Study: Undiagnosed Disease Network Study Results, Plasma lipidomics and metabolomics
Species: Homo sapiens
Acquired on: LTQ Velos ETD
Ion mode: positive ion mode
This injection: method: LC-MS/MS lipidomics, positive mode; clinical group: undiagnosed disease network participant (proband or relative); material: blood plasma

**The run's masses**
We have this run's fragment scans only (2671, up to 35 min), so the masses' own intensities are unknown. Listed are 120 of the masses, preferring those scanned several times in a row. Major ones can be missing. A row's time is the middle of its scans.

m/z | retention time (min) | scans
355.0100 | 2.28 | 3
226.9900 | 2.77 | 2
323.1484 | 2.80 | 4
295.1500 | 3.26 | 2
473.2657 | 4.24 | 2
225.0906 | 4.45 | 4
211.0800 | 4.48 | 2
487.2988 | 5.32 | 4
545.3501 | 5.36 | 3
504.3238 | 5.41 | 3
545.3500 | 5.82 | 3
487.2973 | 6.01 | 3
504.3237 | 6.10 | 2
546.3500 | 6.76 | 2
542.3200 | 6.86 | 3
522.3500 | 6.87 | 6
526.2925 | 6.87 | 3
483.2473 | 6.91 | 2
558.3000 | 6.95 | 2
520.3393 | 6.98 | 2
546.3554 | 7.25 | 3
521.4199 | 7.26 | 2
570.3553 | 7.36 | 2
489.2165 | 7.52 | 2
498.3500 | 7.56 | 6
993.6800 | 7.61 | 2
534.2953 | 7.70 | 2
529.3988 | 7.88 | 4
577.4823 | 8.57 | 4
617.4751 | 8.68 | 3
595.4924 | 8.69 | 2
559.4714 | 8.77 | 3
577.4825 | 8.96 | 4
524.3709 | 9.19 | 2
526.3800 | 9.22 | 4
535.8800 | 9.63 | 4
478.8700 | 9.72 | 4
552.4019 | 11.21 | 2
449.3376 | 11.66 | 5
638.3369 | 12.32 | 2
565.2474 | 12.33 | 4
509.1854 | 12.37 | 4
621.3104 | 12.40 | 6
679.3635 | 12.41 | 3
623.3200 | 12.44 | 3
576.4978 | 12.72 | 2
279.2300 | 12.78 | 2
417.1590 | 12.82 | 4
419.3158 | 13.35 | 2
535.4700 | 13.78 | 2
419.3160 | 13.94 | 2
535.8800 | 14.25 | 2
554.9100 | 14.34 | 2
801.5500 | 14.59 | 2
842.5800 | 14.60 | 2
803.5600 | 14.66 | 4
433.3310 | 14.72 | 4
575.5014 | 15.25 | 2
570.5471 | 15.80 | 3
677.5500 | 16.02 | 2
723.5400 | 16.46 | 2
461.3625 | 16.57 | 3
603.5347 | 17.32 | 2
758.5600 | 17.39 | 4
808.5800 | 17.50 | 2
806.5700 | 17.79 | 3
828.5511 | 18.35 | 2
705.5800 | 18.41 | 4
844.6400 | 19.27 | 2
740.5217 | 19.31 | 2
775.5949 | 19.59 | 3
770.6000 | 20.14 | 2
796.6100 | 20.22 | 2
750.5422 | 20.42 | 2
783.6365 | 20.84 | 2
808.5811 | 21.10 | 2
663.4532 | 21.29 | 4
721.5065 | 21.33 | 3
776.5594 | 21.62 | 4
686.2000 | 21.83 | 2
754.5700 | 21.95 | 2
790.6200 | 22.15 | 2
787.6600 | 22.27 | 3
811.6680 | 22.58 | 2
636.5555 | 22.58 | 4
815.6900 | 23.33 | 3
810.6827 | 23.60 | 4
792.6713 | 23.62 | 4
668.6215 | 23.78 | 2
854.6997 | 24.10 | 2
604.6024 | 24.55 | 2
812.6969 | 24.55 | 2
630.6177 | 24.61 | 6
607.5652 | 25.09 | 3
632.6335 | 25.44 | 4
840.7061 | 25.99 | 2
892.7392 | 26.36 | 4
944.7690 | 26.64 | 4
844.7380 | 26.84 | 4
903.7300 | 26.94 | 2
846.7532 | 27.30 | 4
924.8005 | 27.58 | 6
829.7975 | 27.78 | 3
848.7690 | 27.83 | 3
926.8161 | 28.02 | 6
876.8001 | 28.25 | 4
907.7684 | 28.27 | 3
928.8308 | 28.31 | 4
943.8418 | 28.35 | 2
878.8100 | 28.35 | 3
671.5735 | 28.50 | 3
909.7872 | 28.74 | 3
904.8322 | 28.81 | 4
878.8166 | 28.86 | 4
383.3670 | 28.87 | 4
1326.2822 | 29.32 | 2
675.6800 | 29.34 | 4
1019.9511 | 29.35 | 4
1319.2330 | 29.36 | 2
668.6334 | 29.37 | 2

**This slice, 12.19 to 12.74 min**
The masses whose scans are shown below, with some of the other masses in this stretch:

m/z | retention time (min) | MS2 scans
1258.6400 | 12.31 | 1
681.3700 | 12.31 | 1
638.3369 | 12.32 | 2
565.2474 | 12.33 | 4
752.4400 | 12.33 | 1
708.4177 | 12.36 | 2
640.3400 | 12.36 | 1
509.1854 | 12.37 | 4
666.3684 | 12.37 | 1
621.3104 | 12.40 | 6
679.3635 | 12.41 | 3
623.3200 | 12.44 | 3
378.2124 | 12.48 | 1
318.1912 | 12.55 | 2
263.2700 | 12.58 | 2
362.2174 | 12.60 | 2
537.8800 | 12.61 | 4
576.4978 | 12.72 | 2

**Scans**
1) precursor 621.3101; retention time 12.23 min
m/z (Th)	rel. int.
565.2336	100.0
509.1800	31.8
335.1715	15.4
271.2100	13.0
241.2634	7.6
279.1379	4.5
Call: The ion is C33H51O7P2+. This scan alone may not settle the call. Some main peaks are unassigned, so the spectrum may be mixed.

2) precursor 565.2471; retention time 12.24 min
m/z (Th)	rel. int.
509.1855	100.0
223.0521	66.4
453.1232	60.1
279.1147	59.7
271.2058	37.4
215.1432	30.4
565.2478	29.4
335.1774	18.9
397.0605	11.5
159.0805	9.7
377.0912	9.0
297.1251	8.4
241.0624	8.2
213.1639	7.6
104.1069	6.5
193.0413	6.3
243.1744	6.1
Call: Ion formula probably C29H43O7P2+. Estimated probability 0.58.
Peak formulas, by exact mass: 159.0805: C11H11O+; 213.1639: C16H21+; 215.1432: C15H19O+; 223.0521: C11H12O3P+; 241.0624: C11H14O4P+; 243.1744: C17H23O+; 271.2058: C19H27O+; 279.1147: C15H20O3P+; 297.1251: C15H22O4P+; 335.1774: C19H28O3P+; 377.0912: C15H23O7P2+; 397.0605: C17H19O7P2+; 453.1232: C21H27O7P2+; 509.1855: C25H35O7P2+ loss of C4H8; 565.2478: C29H43O7P2+ precursor

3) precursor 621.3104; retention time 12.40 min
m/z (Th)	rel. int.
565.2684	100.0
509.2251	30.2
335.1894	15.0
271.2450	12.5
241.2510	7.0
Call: The ion is C33H51O7P2+. This scan alone may not settle the call.

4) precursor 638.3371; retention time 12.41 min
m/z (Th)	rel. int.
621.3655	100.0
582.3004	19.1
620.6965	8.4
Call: Ion formula probably C33H54NO7P2+. This ion alone may not settle the call. Some main peaks are unassigned, so the spectrum may be mixed.

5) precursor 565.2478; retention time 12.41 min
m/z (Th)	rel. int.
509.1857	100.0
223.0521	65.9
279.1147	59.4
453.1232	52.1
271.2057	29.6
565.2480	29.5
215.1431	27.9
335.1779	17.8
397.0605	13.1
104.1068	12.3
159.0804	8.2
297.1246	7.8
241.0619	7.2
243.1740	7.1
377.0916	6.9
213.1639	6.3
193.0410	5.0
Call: Ion formula probably C29H43O7P2+. Estimated probability 0.58.
Peak formulas, by exact mass: 159.0804: C11H11O+; 213.1639: C16H21+; 215.1431: C15H19O+; 223.0521: C11H12O3P+; 241.0619: C11H14O4P+; 243.1740: C17H23O+; 271.2057: C19H27O+; 279.1147: C15H20O3P+; 297.1246: C15H22O4P+; 335.1779: C19H28O3P+; 377.0916: C15H23O7P2+; 397.0605: C17H19O7P2+; 453.1232: C21H27O7P2+; 509.1857: C25H35O7P2+ loss of C4H8; 565.2480: C29H43O7P2+ precursor

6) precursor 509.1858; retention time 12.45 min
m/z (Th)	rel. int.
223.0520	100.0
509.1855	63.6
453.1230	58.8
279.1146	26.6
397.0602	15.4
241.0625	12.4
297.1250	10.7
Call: Likely metal adduct ion. Estimated probability 0.66.

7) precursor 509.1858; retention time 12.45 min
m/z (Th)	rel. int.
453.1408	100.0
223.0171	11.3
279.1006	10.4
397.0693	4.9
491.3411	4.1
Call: Candidate ion formulas, none certain: C21H33O14+, score 0.74. If right, neutral C21H32O14, [M+H]+.

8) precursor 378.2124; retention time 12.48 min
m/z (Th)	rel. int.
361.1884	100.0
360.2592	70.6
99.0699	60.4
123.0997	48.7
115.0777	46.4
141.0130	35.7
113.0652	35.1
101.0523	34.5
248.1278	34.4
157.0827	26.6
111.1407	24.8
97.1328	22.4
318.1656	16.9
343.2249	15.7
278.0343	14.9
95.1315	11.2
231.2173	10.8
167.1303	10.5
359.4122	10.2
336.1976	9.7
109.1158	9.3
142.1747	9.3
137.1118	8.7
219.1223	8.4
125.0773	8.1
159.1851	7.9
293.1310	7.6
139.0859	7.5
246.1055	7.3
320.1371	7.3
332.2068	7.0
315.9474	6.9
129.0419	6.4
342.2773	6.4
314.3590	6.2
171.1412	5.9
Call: Fragments with one fitting formula: 159.1851 C9H23N2+.

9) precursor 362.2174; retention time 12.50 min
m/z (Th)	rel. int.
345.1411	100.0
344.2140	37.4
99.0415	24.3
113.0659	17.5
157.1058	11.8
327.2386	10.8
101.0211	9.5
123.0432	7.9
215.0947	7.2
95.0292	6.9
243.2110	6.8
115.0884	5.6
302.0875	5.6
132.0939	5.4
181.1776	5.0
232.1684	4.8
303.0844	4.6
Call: The ion is C17H32NO7+. This scan alone may not settle the call.

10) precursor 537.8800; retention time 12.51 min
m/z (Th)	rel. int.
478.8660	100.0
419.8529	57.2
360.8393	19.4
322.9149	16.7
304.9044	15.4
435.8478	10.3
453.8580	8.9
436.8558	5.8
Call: Likely inorganic or metal-containing ion. Estimated probability 0.80.

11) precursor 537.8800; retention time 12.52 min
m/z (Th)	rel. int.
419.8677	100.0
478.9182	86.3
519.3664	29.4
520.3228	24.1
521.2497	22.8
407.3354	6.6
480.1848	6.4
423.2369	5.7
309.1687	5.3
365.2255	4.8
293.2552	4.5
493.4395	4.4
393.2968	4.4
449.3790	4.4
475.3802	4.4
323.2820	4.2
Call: Likely inorganic or metal-containing ion. This scan alone may not settle the call. Estimated probability 0.78.

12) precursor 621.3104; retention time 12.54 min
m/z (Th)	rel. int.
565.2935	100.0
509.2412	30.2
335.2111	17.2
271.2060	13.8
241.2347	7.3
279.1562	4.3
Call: The ion is C33H51O7P2+. This scan alone may not settle the call.

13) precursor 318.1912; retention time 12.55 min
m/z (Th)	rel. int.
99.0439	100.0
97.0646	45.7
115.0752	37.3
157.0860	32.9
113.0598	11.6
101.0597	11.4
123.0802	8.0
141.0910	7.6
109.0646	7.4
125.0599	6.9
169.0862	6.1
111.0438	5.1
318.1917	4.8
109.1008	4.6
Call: Likely formula C15H24O6 ([M+NH4]+, ion C15H28NO6+). Estimated probability 0.87.
Peak formulas, by exact mass: 97.0646: C6H9O+; 99.0439: C5H7O2+; 101.0597: C5H9O2+; 109.0646: C7H9O+; 109.1008: C8H13+; 111.0438: C6H7O2+; 113.0598: C6H9O2+; 115.0752: C6H11O2+; 123.0802: C8H11O+; 125.0599: C7H9O2+; 141.0910: C8H13O2+; 157.0860: C8H13O3+; 169.0862: C9H13O3+; 318.1917: C15H28NO6+ precursor
Chance of each structure for C15H24O6 [M+NH4]+: CC=COC1C(C2COC(C)(C)O2)OC2OC(C)(C)OC21 11%; not listed 89%

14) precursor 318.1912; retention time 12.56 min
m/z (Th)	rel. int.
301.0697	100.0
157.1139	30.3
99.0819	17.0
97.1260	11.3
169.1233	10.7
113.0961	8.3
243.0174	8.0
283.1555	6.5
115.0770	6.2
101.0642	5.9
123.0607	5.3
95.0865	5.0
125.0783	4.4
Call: The ion is C15H28NO6+. This scan alone may not settle the call. Some main peaks are unassigned, so the spectrum may be mixed.

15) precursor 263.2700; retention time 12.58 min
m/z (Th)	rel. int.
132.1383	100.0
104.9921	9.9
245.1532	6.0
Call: Ion formula probably C14H35N2O2+. Estimated probability 0.74.
Peak formulas, by exact mass: 132.1383: C7H18NO+

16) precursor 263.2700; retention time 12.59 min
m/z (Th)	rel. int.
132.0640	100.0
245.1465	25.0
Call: Ion formula probably C14H35N2O2+. This scan alone may not settle the call. Some main peaks are unassigned, so the spectrum may be mixed.

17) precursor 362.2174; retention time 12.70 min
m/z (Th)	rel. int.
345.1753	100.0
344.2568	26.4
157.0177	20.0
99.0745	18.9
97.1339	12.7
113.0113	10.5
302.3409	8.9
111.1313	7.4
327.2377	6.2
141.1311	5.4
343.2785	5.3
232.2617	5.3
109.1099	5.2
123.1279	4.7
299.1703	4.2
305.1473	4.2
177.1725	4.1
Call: Ion formula probably C17H32NO7+. This scan alone may not settle the call.

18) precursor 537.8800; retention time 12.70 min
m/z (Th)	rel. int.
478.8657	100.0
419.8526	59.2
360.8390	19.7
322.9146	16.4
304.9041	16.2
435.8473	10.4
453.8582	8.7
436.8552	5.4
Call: Likely inorganic or metal-containing ion. Estimated probability 0.80.

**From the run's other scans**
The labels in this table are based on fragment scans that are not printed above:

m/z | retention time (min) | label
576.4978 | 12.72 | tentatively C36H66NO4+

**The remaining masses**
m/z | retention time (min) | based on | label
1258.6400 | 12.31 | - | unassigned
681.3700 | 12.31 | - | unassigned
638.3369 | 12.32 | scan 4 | tentatively C33H54NO7P2+ (the spectrum may be mixed)
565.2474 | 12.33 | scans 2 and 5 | tentatively C29H43O7P2+
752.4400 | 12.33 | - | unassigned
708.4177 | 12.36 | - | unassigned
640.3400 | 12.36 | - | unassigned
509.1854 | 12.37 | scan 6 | probably a metal adduct ion
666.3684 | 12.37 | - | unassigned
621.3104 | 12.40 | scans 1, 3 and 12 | probably C33H51O7P2+ (the spectrum may be mixed)
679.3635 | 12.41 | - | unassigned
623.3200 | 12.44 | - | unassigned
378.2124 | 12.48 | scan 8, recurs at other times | unassigned (perhaps background, or a peak's tail)
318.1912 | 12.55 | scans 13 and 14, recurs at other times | probably C15H24O6 [M+NH4]+ (perhaps background, or a peak's tail)
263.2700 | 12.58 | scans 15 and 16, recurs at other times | tentatively C14H35N2O2+ (perhaps background, or a peak's tail)
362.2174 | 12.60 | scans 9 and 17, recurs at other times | probably C17H32NO7+ (perhaps background, or a peak's tail)
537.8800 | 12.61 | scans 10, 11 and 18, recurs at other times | probably an inorganic or metal-containing ion (perhaps background, or a peak's tail)